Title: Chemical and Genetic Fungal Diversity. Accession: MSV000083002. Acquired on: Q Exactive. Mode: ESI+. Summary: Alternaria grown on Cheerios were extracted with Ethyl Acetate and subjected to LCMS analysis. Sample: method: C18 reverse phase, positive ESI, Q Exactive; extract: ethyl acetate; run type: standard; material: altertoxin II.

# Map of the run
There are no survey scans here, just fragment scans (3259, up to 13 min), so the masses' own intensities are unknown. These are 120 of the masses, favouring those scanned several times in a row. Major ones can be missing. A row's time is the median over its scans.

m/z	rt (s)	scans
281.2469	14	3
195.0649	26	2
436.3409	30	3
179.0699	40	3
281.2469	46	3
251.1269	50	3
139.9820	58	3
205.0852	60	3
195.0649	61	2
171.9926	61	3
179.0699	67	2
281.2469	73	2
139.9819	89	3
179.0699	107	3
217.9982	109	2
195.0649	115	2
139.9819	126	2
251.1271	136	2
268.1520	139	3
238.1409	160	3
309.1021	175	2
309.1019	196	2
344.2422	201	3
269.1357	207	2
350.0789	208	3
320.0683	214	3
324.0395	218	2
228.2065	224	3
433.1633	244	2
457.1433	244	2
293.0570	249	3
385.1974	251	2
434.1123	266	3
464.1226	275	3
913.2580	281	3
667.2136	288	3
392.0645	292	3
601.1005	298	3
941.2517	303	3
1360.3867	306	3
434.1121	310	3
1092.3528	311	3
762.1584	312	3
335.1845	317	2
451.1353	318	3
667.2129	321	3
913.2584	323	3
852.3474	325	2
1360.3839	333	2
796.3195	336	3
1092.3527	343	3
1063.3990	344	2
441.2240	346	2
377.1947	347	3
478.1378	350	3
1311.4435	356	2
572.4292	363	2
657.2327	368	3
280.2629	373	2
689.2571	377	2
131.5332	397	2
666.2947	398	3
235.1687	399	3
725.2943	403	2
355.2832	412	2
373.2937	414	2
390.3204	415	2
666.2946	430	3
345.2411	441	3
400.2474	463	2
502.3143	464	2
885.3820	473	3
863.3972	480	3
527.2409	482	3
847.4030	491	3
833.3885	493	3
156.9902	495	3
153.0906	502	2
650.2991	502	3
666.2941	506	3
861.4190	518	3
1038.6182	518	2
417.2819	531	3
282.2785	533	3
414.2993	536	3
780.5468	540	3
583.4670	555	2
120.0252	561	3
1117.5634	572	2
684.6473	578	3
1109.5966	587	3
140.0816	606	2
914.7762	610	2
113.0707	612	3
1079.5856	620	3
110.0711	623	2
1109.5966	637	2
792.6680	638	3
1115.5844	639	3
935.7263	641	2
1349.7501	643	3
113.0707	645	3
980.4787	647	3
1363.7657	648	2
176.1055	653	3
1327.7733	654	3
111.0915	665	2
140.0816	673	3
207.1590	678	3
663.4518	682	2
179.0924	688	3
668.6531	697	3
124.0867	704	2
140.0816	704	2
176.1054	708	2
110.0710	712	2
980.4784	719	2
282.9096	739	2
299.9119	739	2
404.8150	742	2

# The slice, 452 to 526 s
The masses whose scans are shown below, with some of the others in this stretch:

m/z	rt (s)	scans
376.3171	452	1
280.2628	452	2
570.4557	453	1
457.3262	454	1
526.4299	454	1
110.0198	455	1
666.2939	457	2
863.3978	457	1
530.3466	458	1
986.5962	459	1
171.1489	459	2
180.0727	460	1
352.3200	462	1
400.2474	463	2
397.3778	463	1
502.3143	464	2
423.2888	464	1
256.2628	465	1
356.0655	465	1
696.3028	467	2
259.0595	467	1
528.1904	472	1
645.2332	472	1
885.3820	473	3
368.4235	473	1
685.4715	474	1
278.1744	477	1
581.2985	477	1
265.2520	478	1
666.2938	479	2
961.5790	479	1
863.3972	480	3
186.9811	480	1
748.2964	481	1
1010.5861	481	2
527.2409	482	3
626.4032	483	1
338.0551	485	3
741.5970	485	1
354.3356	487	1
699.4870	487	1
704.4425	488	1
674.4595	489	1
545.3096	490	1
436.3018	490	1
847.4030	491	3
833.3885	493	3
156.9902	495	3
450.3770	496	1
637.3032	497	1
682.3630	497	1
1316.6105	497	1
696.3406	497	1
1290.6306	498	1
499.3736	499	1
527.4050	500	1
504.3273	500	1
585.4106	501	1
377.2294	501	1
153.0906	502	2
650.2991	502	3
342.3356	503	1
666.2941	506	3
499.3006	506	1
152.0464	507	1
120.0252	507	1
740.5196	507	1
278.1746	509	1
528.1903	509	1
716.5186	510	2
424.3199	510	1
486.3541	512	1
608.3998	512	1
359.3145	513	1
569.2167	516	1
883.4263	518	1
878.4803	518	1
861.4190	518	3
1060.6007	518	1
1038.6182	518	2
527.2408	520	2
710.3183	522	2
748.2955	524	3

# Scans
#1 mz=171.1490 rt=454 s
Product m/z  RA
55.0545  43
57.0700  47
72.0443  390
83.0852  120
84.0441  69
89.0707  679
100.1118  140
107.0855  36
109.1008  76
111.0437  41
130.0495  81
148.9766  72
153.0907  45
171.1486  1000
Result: [M+H]+ of C9H18N2O; best candidate, uncertain: 3-Cyclohexyl-1,1-dimethylurea, CN(C)C(=O)NC1CCCCC1.
Structure candidates for C9H18N2O [M+H]+, most likely first: 3-Cyclohexyl-1,1-dimethylurea, CN(C)C(=O)NC1CCCCC1 0.61; something else 0.39
Peak assignments: 171.1486 C9H19N2O+ precursor; 109.1008 C8H13+ (loss of CH6N2O); 107.0855 C8H11+; 100.1118 C6H14N+ (loss of C3H5NO); 89.0707 C3H9N2O+ (loss of C6H10); 84.0441 C4H6NO+ (loss of C5H13N); 83.0852 C6H11+ (loss of C3H8N2O); 72.0443 C3H6NO+ (loss of C6H13N); 57.0700 C4H9+; 55.0545 C4H7+

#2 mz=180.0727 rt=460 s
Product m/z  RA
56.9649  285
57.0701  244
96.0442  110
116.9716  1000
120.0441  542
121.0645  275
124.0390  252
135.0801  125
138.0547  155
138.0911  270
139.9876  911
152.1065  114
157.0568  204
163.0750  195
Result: Low-mass fragments fit 96.0442 C5H6NO+, 57.0701 C4H9+. No confident formula. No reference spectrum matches.

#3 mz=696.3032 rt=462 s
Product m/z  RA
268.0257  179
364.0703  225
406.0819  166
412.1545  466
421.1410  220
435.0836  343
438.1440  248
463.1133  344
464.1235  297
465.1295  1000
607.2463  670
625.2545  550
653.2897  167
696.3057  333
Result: Formula candidates: C43H42N3O6+, score 0.19. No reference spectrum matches.

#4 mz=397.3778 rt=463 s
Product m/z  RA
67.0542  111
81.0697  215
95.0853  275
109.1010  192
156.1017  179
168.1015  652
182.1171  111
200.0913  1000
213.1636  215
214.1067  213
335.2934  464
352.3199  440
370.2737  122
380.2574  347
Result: Mass differences fit C2H7N to 352.3199. Low-mass fragments fit 156.1017 C8H14NO2+, 109.1010 C8H13+, 95.0853 C7H11+, 81.0697 C6H9+, 67.0542 C5H7+. No confident formula. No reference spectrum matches.

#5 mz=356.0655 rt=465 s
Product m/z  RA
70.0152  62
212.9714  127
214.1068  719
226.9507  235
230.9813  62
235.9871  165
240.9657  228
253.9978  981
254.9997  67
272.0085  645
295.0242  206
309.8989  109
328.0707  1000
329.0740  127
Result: Mass differences fit CO to 328.0707. No confident formula. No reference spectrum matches.

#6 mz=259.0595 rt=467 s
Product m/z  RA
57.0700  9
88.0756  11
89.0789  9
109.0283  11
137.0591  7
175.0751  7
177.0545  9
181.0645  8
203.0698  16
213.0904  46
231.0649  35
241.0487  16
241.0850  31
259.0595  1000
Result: The ion is C14H11O5+.

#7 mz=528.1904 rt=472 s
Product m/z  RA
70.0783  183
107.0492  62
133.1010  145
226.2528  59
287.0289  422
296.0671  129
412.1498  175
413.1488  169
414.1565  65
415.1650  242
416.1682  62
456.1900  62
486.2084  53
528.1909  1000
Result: Likely Adavivint, CC(C)CC(=O)Nc1cncc(-c2ccc3[nH]nc(-c4nc5c(-c6cccc(F)c6)cncc5[nH]4)c3c2)c1 or a close isomer (C29H24FN7O, [M+Na]+). A better scan would help confirm this.
Structure candidates for C29H24FN7O [M+Na]+, most likely first: Adavivint, CC(C)CC(=O)Nc1cncc(-c2ccc3[nH]nc(-c4nc5c(-c6cccc(F)c6)cncc5[nH]4)c3c2)c1 0.42; something else 0.58
Peak assignments: 528.1909 C29H24FN7NaO+ precursor; 414.1565 C26H21N3NaO+; 107.0492 C7H7O+

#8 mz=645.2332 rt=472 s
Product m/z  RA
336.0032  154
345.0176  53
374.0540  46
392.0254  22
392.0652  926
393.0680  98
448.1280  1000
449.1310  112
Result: Formula candidates: C27H42N4O10PS+, score 0.09. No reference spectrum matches.

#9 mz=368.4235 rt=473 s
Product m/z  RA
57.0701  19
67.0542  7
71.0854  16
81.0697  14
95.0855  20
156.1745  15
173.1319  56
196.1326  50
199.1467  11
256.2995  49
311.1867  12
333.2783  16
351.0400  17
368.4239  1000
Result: Ion formula probably C25H54N+.

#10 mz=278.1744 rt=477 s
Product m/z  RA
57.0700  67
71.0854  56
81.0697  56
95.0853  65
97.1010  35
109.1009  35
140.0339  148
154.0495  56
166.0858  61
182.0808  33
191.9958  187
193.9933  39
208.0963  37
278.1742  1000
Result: C16H24NO3+; most likely C16H23NO3 as [M+H]+. No structure assigned.
Structure candidates for C16H23NO3 [M+H]+, most likely first: Cordypyridone B, C=CC1(C)CC(C)CC(C)C1c1c(O)ccn(O)c1=O 0.10; something else 0.90
Peak assignments: 278.1742 C16H24NO3+ precursor; 208.0963 C11H14NO3+ (loss of C5H10); 182.0808 C9H12NO3+ (loss of C7H12); 166.0858 C9H12NO2+; 154.0495 C7H8NO3+; 140.0339 C6H6NO3+; 109.1009 C8H13+; 97.1010 C7H13+; 95.0853 C7H11+; 81.0697 C6H9+; 71.0854 C5H11+; 57.0700 C4H9+

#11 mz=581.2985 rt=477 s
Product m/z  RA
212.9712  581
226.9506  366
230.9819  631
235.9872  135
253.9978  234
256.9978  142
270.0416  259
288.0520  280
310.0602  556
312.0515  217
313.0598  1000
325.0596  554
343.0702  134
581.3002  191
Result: Formula candidates: C27H51O9P2+, score 0.64. If right, neutral C27H50O9P2, [M+H]+. Assuming C27H51O9P2+: fragment formulas: 343.0702 C11H21O8P2+, 325.0596 C11H19O7P2+, 313.0598 C10H19O7P2+, 256.9978 C6H11O7P2+, 230.9819 C4H9O7P2+, 226.9506 C4H5O7P2+, 212.9712 C4H7O6P2+. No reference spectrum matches.

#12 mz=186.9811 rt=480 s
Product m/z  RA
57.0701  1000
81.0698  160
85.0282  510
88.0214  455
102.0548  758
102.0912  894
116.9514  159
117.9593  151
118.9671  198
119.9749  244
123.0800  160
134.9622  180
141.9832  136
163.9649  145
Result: No confident formula. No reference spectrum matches.

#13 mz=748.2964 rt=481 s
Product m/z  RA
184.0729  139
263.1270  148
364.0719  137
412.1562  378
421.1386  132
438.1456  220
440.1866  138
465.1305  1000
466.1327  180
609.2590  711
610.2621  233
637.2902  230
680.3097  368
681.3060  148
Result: No confident formula. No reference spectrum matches.

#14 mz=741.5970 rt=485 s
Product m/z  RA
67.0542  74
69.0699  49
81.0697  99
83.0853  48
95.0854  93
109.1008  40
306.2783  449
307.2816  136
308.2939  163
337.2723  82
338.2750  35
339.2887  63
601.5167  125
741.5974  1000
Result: Low-mass fragments fit 109.1008 C8H13+, 95.0854 C7H11+, 83.0853 C6H11+, 81.0697 C6H9+, 69.0699 C5H9+, 67.0542 C5H7+. No confident formula. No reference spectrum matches.

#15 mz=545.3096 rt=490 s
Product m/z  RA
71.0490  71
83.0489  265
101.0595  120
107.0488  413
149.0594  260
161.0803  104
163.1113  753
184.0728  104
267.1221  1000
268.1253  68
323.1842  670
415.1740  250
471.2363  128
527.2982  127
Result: Likely CC(C)(C)c1cc(CCC(=O)OCC(CO)(CO)COC(=O)CCc2ccc(O)c(C(C)(C)C)c2)ccc1O (C31H44O8, [M+H]+).
Structure candidates for C31H44O8 [M+H]+, most likely first: CC(C)(C)c1cc(CCC(=O)OCC(CO)(CO)COC(=O)CCc2ccc(O)c(C(C)(C)C)c2)ccc1O 0.71; something else 0.29
Peak assignments: 527.2982 C31H43O7+ (loss of H2O); 471.2363 C27H35O7+ (loss of C4H10O); 415.1740 C23H27O7+; 323.1842 C18H27O5+; 267.1221 C14H19O5+; 163.1113 C11H15O+; 161.0803 C7H13O4+; 149.0594 C9H9O2+; 107.0488 C7H7O+ hydroxybenzyl; 101.0595 C5H9O2+; 83.0489 C5H7O+; 71.0490 C4H7O+

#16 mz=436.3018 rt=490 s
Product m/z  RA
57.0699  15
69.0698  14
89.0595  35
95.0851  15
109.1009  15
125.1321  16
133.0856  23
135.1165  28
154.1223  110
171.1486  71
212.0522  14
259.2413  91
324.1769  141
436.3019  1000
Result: Low-mass fragments fit 171.1486 C9H19N2O+, 154.1223 C9H16NO+, 135.1165 C10H15+, 133.0856 C6H13O3+, 125.1321 C9H17+, 109.1009 C8H13+, 95.0851 C7H11+, 89.0595 C4H9O2+, 69.0698 C5H9+, 57.0699 C4H9+. No confident formula. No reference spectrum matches.

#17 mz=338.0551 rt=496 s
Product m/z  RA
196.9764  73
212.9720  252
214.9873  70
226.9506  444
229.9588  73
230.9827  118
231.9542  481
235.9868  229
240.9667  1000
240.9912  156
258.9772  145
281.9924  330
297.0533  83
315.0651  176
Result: Reads as inorganic or metal-containing ion.

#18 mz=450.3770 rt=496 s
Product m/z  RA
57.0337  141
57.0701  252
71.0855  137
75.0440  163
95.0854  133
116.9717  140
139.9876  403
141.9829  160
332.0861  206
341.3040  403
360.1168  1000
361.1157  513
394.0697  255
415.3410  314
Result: The ion is C24H52NO6+. A better scan would help confirm this. Much of the strong signal is not assigned to this ion.

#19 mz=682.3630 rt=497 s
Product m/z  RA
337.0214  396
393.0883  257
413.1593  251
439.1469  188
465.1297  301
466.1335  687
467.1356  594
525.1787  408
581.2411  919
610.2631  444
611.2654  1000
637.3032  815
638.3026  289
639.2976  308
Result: No confident formula. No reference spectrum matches.

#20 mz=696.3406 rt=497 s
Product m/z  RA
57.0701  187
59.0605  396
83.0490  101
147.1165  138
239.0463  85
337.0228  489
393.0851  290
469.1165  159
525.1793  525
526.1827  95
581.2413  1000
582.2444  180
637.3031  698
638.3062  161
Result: Low-mass fragments fit 147.1165 C11H15+, 83.0490 C5H7O+, 59.0605 C2H7N2+, 57.0701 C4H9+. No confident formula. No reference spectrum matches.

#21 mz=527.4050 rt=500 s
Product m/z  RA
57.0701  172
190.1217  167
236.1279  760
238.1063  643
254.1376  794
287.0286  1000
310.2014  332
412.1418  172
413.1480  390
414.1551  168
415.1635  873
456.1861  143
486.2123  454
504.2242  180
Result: Low-mass fragments fit 57.0701 C4H9+. No confident formula. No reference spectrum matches.

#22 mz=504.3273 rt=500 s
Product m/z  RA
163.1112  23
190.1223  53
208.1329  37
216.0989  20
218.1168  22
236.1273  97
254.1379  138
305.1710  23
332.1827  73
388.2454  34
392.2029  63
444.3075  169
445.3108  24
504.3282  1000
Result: Ion formula probably C27H47NNaO6+.
Peak assignments: 504.3282 C27H47NNaO6+ precursor; 444.3075 C25H43NNaO4+ (loss of C2H4O2); 392.2029 C19H31NNaO6+; 388.2454 C21H35NNaO4+; 332.1827 C17H27NNaO4+; 305.1710 C16H26NaO4+; 254.1379 C13H20NO4+; 236.1273 C13H18NO3+; 218.1168 C13H16NO2+; 216.0989 C11H15NNaO2+; 208.1329 C12H18NO2+; 190.1223 C12H16NO+; 163.1112 C11H15O+

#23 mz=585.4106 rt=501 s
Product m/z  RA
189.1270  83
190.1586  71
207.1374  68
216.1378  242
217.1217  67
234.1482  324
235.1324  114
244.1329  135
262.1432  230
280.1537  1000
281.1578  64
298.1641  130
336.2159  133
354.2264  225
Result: Ion formula probably C36H57O6+. A better scan would help confirm this. Much of the strong signal is not assigned to this ion.

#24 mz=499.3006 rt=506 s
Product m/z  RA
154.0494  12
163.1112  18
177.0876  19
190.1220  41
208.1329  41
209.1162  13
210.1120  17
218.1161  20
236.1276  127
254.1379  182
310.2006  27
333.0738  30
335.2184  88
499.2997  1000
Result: Low-mass fragments fit 163.1112 C11H15O+, 154.0494 C7H8NO3+. No confident formula. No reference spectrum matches.

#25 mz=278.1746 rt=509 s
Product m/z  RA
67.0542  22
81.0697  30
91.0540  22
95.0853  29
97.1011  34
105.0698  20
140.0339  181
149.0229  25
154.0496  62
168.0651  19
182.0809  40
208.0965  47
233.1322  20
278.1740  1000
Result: C16H24NO3+; most likely C16H23NO3 as [M+H]+. No structure assigned.
Structure candidates for C16H23NO3 [M+H]+, most likely first: Cordypyridone B, C=CC1(C)CC(C)CC(C)C1c1c(O)ccn(O)c1=O 0.33; CC1CC(C)C2c3c(ccn(O)c3=O)OC(C)C2(C)C1 0.16; C=CCC1CC(C)CC(C)C1c1c(O)ccn(O)c1=O 0.12; Hypocrellutin A, CC1CC(C)C2c3c(ccn(O)c3=O)OC(C)(C1)C2C 0.10; something else 0.29
Peak assignments: 278.1740 C16H24NO3+ precursor; 208.0965 C11H14NO3+ (loss of C5H10); 182.0809 C9H12NO3+ (loss of C7H12); 168.0651 C8H10NO3+; 154.0496 C7H8NO3+; 149.0229 C8H5O3+; 140.0339 C6H6NO3+; 105.0698 C8H9+; 97.1011 C7H13+; 95.0853 C7H11+; 91.0540 C7H7+; 81.0697 C6H9+; 67.0542 C5H7+

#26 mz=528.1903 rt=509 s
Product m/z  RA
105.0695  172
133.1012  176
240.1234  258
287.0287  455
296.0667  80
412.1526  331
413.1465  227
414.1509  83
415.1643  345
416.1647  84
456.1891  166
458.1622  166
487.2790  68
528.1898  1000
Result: Likely Adavivint, CC(C)CC(=O)Nc1cncc(-c2ccc3[nH]nc(-c4nc5c(-c6cccc(F)c6)cncc5[nH]4)c3c2)c1 or a close isomer (C29H24FN7O, [M+Na]+). A better scan would help confirm this.
Peak assignments: 528.1898 C29H24FN7NaO+ precursor; 413.1465 C24H18N6Na+; 105.0695 C8H9+

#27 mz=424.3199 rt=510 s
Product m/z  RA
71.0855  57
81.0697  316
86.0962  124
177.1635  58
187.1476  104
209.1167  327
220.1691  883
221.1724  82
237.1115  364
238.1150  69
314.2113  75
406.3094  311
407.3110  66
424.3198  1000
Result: C28H42NO2+; most likely C28H41NO2 as [M+H]+. No structure assigned.
Structure candidates for C28H41NO2 [M+H]+, most likely first: CC1=CC2C3C(C=CC4C(C)CC(C)CC43C)C(=O)C23C(=O)NC(CC(C)C)C3C1C (in silico) 0.16; something else 0.84
Peak assignments: 424.3198 C28H42NO2+ precursor; 406.3094 C28H40NO+ (loss of H2O); 314.2113 C20H28NO2+; 220.1691 C14H22NO+; 187.1476 C14H19+; 177.1635 C13H21+; 86.0962 C5H12N+; 81.0697 C6H9+; 71.0855 C5H11+

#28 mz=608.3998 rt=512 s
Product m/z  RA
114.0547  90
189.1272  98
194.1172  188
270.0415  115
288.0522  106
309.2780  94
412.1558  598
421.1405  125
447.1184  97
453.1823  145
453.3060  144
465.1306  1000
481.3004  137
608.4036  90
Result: C31H54N5O7+; most likely C31H53N5O7 as [M+H]+. No structure assigned. Much of the strong signal is not assigned to this ion.

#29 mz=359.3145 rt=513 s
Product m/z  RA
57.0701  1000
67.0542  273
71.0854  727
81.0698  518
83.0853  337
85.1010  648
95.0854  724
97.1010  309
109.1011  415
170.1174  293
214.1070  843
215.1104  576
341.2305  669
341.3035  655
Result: The ion is C21H43O4+.
Peak assignments: 341.3035 C21H41O3+ (loss of H2O); 109.1011 C8H13+; 97.1010 C7H13+; 95.0854 C7H11+; 85.1010 C6H13+; 83.0853 C6H11+; 81.0698 C6H9+; 71.0854 C5H11+; 67.0542 C5H7+; 57.0701 C4H9+

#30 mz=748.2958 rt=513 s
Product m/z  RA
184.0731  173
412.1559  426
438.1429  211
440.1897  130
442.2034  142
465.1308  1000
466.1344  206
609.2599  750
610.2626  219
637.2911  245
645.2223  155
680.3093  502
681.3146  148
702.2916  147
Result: Mass differences fit CH2O2 to 702.2916. Formula candidates: C37H50NO13S+, score 0.12. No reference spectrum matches.

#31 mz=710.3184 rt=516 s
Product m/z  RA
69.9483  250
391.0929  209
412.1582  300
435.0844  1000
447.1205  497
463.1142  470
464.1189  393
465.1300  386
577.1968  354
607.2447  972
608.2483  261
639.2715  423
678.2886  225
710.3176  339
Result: No confident formula. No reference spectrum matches.

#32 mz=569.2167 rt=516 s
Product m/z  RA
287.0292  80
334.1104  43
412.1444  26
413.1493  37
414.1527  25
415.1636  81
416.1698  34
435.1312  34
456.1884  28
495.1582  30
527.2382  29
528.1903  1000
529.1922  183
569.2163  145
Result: Ion formula probably C31H27FN8NaO+. This ion alone may not settle the call.
Peak assignments: 569.2163 C31H27FN8NaO+ precursor; 528.1903 C29H24FN7NaO+ (loss of C2H3N); 334.1104 C18H13FN5O+

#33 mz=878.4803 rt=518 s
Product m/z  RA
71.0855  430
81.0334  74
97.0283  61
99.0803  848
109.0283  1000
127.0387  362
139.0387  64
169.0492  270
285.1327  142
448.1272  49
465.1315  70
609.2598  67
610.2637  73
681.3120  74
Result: Low-mass fragments fit 169.0492 C8H9O4+, 139.0387 C7H7O3+, 127.0387 C6H7O3+, 109.0283 C6H5O2+, 99.0803 C6H11O+, 97.0283 C5H5O2+, 81.0334 C5H5O+, 71.0855 C5H11+. No confident formula. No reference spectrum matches.

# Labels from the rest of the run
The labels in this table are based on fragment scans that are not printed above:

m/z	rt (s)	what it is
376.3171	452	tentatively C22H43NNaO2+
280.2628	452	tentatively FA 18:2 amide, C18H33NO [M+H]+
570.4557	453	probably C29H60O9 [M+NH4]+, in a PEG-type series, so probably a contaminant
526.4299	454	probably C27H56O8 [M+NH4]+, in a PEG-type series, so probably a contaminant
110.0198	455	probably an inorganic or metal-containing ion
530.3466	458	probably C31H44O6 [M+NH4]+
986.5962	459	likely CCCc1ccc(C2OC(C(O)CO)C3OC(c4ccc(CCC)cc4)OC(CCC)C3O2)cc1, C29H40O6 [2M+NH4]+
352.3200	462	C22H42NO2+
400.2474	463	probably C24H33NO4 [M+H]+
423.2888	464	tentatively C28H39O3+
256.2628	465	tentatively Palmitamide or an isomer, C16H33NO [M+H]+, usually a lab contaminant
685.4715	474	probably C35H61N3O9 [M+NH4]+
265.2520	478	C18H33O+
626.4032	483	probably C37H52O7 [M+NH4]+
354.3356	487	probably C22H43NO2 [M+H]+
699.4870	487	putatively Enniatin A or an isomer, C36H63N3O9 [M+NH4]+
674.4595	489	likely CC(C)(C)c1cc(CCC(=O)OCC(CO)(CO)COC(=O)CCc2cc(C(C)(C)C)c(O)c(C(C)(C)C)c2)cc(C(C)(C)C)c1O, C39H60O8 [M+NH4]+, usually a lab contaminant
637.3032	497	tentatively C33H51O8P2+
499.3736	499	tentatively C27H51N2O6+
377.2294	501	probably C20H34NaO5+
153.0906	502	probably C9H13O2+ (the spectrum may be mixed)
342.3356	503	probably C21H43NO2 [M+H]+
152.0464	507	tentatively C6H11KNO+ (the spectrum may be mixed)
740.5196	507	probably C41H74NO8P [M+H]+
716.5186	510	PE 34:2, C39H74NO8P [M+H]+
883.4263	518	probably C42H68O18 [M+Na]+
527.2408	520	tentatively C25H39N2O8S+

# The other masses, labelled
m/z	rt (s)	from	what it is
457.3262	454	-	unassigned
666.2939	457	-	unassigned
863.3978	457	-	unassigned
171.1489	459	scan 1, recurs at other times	tentatively 3-Cyclohexyl-1,1-dimethylurea, C9H18N2O [M+H]+ (perhaps background, or a peak's tail)
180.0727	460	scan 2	unassigned
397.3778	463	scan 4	unassigned
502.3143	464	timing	probably [M+NH4]+ of the molecule that gives 986.5962 (C29H40O6)
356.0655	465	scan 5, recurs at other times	unassigned (perhaps background, or a peak's tail)
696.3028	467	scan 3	unassigned
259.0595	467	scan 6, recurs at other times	probably C14H11O5+ (perhaps background, or a peak's tail)
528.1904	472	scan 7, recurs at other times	likely Adavivint or an isomer, C29H24FN7O [M+Na]+ (perhaps background, or a peak's tail)
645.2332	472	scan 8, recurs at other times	unassigned (perhaps background, or a peak's tail)
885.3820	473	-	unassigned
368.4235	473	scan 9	tentatively C25H54N+
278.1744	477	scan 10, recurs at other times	probably C16H23NO3 [M+H]+ (perhaps background, or a peak's tail)
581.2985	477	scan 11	unassigned
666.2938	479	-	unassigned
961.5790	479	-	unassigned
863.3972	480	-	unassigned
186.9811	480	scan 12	unassigned
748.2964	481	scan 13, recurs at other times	unassigned (perhaps background, or a peak's tail)
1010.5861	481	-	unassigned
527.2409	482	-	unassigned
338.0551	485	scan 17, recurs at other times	probably an inorganic or metal-containing ion (perhaps background, or a peak's tail)
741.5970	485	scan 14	unassigned
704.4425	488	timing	probably [M+Na]+ of the molecule that gives 699.4870 (putatively Enniatin A or an isomer)
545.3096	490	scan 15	likely CC(C)(C)c1cc(CCC(=O)OCC(CO)(CO)COC(=O)CCc2ccc(O)c(C(C)(C)C)c2)ccc1O, C31H44O8 [M+H]+, usually a lab contaminant
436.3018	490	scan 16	unassigned
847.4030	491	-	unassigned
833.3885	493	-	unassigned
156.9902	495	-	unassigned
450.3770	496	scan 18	probably C24H52NO6+ (the spectrum may be mixed)
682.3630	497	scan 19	unassigned
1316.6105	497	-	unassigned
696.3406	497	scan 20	unassigned
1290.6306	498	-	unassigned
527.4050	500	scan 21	unassigned
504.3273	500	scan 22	tentatively C27H47NNaO6+
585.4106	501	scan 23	tentatively C36H57O6+ (the spectrum may be mixed)
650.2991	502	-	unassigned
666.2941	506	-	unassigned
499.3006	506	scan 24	unassigned
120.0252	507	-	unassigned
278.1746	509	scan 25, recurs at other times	probably C16H23NO3 [M+H]+ (perhaps background, or a peak's tail)
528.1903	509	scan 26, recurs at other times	likely Adavivint or an isomer, C29H24FN7O [M+Na]+ (perhaps background, or a peak's tail)
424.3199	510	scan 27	probably C28H41NO2 [M+H]+
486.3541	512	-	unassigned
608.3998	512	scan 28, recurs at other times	probably C31H53N5O7 [M+H]+ (the spectrum may be mixed) (perhaps background, or a peak's tail)
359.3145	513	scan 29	C21H43O4+
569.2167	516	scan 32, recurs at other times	tentatively C31H27FN8NaO+ (perhaps background, or a peak's tail)
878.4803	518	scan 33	unassigned
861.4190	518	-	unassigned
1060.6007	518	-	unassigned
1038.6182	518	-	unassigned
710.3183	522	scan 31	unassigned
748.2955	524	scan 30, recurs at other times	unassigned (perhaps background, or a peak's tail)

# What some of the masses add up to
- At 459 s, 2 masses probably come from one molecule, likely CCCc1ccc(C2OC(C(O)CO)C3OC(c4ccc(CCC)cc4)OC(CCC)C3O2)cc1 (C29H40O6): 986.5962 [2M+NH4]+ and 502.3143 [M+NH4]+.
- At 487 s, 2 masses probably come from one molecule, putatively Enniatin A or an isomer (C36H63N3O9): 699.4870 [M+NH4]+ and 704.4425 [M+Na]+.